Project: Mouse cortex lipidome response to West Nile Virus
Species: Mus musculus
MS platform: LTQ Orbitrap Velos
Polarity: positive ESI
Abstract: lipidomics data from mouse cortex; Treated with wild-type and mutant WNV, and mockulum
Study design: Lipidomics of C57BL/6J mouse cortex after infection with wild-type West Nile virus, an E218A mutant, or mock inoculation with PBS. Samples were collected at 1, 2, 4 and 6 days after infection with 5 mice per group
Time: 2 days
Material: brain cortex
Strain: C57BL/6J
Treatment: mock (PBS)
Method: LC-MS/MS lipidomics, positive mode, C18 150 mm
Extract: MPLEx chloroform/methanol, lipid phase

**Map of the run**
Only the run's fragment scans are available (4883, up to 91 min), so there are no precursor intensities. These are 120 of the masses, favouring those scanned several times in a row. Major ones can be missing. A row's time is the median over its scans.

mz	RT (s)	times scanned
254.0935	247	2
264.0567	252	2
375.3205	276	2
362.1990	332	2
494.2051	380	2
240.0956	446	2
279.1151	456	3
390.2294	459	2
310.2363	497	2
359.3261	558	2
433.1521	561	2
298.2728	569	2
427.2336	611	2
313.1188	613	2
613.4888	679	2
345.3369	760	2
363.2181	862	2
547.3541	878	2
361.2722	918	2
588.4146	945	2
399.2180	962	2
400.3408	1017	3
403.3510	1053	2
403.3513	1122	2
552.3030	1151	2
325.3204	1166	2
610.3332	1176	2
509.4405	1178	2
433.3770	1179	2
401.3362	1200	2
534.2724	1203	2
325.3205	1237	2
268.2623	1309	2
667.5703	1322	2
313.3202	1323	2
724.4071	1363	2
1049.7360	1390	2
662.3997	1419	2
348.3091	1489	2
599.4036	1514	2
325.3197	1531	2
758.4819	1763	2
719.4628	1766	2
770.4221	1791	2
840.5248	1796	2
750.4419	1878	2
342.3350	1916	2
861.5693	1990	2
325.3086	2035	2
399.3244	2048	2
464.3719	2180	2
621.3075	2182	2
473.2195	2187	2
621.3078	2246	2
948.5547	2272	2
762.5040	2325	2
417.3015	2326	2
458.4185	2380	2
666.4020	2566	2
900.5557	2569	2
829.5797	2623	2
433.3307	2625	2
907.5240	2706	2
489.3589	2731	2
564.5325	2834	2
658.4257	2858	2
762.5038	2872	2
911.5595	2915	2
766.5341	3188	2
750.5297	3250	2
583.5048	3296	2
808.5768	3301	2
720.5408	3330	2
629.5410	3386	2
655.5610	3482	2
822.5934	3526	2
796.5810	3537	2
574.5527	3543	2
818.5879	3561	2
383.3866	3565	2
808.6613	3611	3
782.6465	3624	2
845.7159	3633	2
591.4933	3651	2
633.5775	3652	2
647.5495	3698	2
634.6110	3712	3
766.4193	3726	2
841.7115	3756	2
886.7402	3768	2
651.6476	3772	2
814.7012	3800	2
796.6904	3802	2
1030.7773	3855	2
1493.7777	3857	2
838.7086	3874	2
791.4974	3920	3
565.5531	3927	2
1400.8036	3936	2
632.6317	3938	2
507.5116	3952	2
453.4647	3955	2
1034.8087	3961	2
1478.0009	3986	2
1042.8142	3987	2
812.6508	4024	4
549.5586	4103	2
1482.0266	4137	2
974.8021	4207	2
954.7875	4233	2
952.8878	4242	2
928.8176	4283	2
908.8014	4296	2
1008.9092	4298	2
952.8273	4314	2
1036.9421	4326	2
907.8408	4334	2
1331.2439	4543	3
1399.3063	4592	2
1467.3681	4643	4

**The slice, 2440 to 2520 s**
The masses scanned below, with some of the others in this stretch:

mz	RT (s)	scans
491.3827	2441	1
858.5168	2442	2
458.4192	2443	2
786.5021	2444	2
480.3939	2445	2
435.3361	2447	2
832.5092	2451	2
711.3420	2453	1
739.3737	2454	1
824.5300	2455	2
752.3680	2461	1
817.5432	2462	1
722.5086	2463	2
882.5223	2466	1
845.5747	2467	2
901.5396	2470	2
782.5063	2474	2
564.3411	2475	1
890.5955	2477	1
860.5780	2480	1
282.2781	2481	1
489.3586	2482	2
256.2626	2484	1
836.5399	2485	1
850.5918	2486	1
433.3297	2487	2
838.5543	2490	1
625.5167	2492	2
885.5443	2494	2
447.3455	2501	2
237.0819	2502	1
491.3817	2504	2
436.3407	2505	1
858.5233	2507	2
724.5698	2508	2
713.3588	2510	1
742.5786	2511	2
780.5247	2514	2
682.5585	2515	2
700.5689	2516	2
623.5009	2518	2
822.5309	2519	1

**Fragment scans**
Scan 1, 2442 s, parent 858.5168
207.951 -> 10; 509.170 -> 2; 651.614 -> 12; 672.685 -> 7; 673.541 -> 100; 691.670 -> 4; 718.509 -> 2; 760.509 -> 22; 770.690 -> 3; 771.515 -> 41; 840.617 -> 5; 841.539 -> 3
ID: Likely formula C46H78NO10P ([M+Na]+, ion C46H78NNaO10P+). (p = 0.91) Likely class: Glycerophospholipids. This scan alone may not settle the call.

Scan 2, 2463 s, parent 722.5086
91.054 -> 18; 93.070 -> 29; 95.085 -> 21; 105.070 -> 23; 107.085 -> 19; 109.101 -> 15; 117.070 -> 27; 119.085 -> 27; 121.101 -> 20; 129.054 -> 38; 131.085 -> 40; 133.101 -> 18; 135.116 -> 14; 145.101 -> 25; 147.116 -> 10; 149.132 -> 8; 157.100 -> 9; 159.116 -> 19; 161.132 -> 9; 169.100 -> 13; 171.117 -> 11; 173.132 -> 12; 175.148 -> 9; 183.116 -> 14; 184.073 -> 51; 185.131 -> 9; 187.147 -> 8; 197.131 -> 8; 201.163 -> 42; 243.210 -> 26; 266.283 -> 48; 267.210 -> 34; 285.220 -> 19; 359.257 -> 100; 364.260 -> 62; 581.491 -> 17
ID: Composition C41H73NO7P+; not identified further. (p = 1.00). Likely class: Glycerophospholipids.
Peak formulas, by exact mass: m/z 91.054 C7H7+ | m/z 93.070 C7H9+ | m/z 95.085 C7H11+ | m/z 105.070 C8H9+ | m/z 107.085 C8H11+ | m/z 109.101 C8H13+ | m/z 117.070 C9H9+ | m/z 119.085 C9H11+ | m/z 121.101 C9H13+ | m/z 129.054 C6H9O3+ | m/z 131.085 C10H11+ | m/z 133.101 C10H13+ | m/z 135.116 C10H15+ | m/z 145.101 C11H13+ | m/z 147.116 C11H15+ | m/z 149.132 C11H17+ | m/z 157.100 C12H13+ | m/z 159.116 C12H15+ | m/z 161.132 C12H17+ | m/z 169.100 C13H13+ | m/z 171.117 C13H15+ | m/z 173.132 C13H17+ | m/z 175.148 C13H19+ | m/z 183.116 C14H15+ | m/z 184.073 C5H15NO4P+ | m/z 185.131 C14H17+ | m/z 187.147 C14H19+ | m/z 197.131 C8H22O3P+ | m/z 201.163 C15H21+ | m/z 243.210 C18H27+ | m/z 266.283 C18H36N+ | m/z 267.210 C20H27+ | m/z 285.220 C20H29O+ | m/z 359.257 C23H35O3+ | m/z 364.260 C18H39NO4P+

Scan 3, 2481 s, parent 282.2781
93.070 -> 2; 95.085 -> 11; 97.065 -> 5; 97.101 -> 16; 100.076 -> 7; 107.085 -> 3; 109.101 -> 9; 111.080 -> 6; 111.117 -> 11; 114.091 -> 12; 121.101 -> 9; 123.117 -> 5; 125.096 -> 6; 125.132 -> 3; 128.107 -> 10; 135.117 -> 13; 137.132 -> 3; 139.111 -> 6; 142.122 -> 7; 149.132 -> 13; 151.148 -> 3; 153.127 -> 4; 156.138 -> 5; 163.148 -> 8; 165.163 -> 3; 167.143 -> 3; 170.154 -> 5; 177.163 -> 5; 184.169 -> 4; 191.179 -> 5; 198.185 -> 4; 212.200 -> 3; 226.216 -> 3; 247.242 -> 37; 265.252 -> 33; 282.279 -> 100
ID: Tentatively the lipid FA 18:1 amide (C18H35NO, [M+H]+). (p = 0.53).
Peak formulas, by exact mass: m/z 93.070 C7H9+ | m/z 95.085 C7H11+ | m/z 97.065 C6H9O+ | m/z 97.101 C7H13+ | m/z 100.076 C5H10NO+ | m/z 107.085 C8H11+ | m/z 109.101 C8H13+ | m/z 111.080 C7H11O+ | m/z 111.117 C8H15+ | m/z 114.091 C6H12NO+ | m/z 121.101 C9H13+ | m/z 123.117 C9H15+ | m/z 125.096 C8H13O+ | m/z 125.132 C9H17+ | m/z 128.107 C7H14NO+ | m/z 135.117 C10H15+ | m/z 137.132 C10H17+ | m/z 139.111 C9H15O+ | m/z 142.122 C8H16NO+ | m/z 149.132 C11H17+ | m/z 151.148 C11H19+ | m/z 153.127 C10H17O+ | m/z 156.138 C9H18NO+ | m/z 165.163 C12H21+ | m/z 167.143 C11H19O+ | m/z 170.154 C10H20NO+ | m/z 184.169 C11H22NO+ (loss of C7H14) | m/z 198.185 C12H24NO+ (loss of C6H12) | m/z 212.200 C13H26NO+ (loss of C5H10) | m/z 226.216 C14H28NO+ (loss of C4H8) | m/z 247.242 C18H31+ (loss of H2O + NH3) | m/z 265.252 C18H33O+ (loss of NH3) | m/z 282.279 C18H36NO+ (precursor)

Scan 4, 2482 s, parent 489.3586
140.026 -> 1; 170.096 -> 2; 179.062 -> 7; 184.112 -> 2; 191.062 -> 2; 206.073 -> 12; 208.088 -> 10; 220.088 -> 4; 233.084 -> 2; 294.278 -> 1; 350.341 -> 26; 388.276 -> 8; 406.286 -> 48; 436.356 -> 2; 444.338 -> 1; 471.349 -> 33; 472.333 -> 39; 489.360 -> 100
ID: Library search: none. Candidate ion formulas, none certain: C30H50ClN2O+ 0.14. Neutral losses: NH3 to 472.333, H2O to 471.349.

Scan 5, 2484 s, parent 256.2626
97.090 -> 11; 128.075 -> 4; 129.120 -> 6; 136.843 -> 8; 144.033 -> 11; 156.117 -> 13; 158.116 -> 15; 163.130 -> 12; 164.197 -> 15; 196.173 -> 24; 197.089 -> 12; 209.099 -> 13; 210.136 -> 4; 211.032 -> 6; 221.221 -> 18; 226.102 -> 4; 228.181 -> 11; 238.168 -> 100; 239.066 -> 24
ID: Ion formula probably C16H34NO+. This scan alone may not settle the call.

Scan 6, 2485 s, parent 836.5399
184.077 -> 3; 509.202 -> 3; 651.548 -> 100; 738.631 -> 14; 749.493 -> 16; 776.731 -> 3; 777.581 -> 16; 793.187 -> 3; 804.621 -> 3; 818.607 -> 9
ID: Ion formula probably C46H79NO10P+. (p = 0.58).
Peak formulas, by exact mass: m/z 651.548 C40H76O4P+

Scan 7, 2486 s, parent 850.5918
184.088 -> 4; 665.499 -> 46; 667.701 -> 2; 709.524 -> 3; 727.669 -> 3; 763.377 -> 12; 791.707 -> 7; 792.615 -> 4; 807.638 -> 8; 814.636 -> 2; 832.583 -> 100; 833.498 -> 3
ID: Ion formula probably C48H85NO9P+. (p = 0.55).
Peak formulas, by exact mass: m/z 832.583 C48H83NO8P+ (loss of H2O)

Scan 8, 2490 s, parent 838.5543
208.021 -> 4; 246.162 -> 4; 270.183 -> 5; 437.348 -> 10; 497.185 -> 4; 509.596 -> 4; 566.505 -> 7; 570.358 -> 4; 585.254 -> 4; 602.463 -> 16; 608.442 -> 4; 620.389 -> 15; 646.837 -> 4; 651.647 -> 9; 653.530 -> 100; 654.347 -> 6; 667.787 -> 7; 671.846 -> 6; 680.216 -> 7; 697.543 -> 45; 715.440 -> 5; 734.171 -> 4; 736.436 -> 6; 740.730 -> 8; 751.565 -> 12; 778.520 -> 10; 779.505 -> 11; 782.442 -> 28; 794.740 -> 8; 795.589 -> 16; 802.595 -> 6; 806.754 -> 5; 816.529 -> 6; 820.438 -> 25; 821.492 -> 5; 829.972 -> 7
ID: Ion formula probably C46H81NO10P+. (p = 0.55).
Peak formulas, by exact mass: m/z 208.021 C2H11NO8P+ | m/z 270.183 C11H29NO4P+ | m/z 437.348 C23H49O7+ | m/z 620.389 C31H59NO9P+ | m/z 697.543 C40H76NO6P+• | m/z 751.565 C44H80O7P+ (loss of C2HNO3) | m/z 779.505 C43H74NO9P+•

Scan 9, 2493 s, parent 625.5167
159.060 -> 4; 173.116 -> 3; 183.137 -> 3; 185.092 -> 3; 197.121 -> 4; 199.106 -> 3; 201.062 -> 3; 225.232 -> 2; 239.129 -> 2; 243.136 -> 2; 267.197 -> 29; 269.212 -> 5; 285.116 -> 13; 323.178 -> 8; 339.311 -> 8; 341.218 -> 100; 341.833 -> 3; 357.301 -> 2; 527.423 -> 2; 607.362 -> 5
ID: Composition C41H69O4+; not identified further. This scan alone may not settle the call. Much of the strong signal is not assigned to this ion.

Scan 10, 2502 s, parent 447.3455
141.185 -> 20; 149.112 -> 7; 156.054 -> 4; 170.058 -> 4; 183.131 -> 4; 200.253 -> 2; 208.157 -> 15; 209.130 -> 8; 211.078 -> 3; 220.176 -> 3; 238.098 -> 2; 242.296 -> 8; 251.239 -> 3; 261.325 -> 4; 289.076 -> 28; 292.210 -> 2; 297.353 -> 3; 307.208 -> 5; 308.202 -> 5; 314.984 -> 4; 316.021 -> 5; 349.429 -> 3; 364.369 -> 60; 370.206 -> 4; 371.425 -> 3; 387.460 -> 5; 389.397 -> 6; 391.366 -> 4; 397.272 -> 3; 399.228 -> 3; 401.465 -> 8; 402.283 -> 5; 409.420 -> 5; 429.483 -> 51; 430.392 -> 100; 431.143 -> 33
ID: Ion formula probably C28H47O4+. This scan alone may not settle the call. Much of the strong signal is not assigned to this ion.

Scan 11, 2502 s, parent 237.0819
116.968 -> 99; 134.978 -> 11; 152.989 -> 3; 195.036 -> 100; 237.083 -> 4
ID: Reads as inorganic or metal-containing ion. (p = 0.93)

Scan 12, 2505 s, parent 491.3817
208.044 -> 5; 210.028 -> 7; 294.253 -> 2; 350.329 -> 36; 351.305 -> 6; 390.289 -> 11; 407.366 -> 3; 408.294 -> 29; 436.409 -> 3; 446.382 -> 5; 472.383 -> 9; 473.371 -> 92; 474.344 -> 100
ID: Ion formula probably C29H51N2O4+. This scan alone may not settle the call. (p = 0.76).
Peak formulas, by exact mass: m/z 351.305 C26H39+ | m/z 390.289 C23H38N2O3+• | m/z 473.371 C29H49N2O3+ (loss of H2O)

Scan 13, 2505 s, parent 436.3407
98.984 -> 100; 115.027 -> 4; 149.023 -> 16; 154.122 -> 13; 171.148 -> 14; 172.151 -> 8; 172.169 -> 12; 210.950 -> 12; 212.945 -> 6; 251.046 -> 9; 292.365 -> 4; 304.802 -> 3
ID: Ion formula probably C26H46NO4+. This scan alone may not settle the call.

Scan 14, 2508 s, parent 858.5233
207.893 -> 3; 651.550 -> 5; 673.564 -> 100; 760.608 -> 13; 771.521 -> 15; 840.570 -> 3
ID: Likely formula C46H78NO10P ([M+Na]+, ion C46H78NNaO10P+). This scan alone may not settle the call. (p = 0.91).
Peak formulas, by exact mass: m/z 673.564 C43H78O3P+

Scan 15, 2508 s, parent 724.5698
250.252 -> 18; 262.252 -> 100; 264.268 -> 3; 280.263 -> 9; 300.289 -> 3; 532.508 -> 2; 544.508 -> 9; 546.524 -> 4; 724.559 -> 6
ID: Tentatively the lipid HexCer 36:3;O2 (C42H77NO8, [M+H]+). (p = 0.64).
Peak formulas, by exact mass: m/z 250.252 C17H32N+ | m/z 262.252 C18H32N+ | m/z 280.263 C18H34NO+ | m/z 544.508 C36H66NO2+ | m/z 546.524 C36H68NO2+

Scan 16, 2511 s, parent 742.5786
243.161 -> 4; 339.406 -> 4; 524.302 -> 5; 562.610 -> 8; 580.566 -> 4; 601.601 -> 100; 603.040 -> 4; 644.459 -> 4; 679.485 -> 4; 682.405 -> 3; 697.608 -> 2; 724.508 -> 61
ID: Ion formula probably C42H80NO9+. Another ion of the same compound would help confirm this.

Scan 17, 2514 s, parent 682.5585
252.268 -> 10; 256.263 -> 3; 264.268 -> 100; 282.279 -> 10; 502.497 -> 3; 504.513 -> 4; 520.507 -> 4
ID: Probably HexCer 34:1;O2, C40H77NO8, as [M+H-H2O]+. (p = 0.72).
Peak formulas, by exact mass: m/z 252.268 C17H34N+ | m/z 264.268 C18H34N+ | m/z 282.279 C18H36NO+ | m/z 520.507 C34H66NO2+

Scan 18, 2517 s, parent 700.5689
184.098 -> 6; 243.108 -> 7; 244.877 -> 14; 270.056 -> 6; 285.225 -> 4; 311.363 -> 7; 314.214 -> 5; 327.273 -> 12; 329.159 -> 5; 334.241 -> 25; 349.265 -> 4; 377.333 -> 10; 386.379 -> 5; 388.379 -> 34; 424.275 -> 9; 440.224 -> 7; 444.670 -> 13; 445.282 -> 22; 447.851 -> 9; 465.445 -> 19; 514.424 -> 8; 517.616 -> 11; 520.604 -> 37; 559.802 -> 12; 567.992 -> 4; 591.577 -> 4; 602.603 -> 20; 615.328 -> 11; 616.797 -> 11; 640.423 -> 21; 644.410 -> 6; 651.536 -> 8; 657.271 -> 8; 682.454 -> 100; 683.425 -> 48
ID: Ion formula probably C40H78NO8+. Much of the strong signal is not assigned to this ion.

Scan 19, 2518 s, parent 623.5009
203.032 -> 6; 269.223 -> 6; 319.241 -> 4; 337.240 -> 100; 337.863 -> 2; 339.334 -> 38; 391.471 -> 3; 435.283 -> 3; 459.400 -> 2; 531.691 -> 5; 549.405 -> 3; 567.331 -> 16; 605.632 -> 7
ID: Composition C41H67O4+; not identified further. This scan alone may not settle the call.

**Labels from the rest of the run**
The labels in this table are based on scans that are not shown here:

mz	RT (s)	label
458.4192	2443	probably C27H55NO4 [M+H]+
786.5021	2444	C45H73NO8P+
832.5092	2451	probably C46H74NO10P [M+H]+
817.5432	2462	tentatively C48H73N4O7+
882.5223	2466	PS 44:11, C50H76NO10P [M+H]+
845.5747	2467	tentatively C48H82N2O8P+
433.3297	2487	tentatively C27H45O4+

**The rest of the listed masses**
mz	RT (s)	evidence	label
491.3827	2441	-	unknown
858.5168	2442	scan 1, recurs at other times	probably C46H78NO10P [M+Na]+ (perhaps background, or a peak's tail)
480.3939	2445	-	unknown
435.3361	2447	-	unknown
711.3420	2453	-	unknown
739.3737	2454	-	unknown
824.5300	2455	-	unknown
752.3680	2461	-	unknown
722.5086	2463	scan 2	C41H73NO7P+
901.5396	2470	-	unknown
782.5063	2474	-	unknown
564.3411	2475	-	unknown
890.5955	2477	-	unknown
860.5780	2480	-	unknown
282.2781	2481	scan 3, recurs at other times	tentatively FA 18:1 amide, C18H35NO [M+H]+, usually a lab contaminant (perhaps background, or a peak's tail)
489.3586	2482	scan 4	unknown
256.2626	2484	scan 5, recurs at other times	tentatively C16H34NO+ (perhaps background, or a peak's tail)
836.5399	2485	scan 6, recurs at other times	tentatively C46H79NO10P+ (perhaps background, or a peak's tail)
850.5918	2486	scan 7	tentatively C48H85NO9P+
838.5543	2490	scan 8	tentatively C46H81NO10P+
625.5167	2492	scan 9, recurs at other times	probably C41H69O4+ (the spectrum may be mixed) (perhaps background, or a peak's tail)
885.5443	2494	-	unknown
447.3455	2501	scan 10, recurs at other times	tentatively C28H47O4+ (the spectrum may be mixed) (perhaps background, or a peak's tail)
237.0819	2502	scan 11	probably an inorganic or metal-containing ion
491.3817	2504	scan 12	tentatively C29H51N2O4+
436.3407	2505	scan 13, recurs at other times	tentatively C26H46NO4+ (perhaps background, or a peak's tail)
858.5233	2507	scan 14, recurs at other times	probably C46H78NO10P [M+Na]+ (perhaps background, or a peak's tail)
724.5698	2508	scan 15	tentatively HexCer 36:3;O2, C42H77NO8 [M+H]+
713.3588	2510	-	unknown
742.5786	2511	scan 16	tentatively C42H80NO9+
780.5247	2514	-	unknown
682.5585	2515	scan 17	likely HexCer 34:1;O2, C40H77NO8 [M+H-H2O]+
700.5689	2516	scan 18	tentatively C40H78NO8+ (the spectrum may be mixed)
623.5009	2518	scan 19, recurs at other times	probably C41H67O4+ (perhaps background, or a peak's tail)
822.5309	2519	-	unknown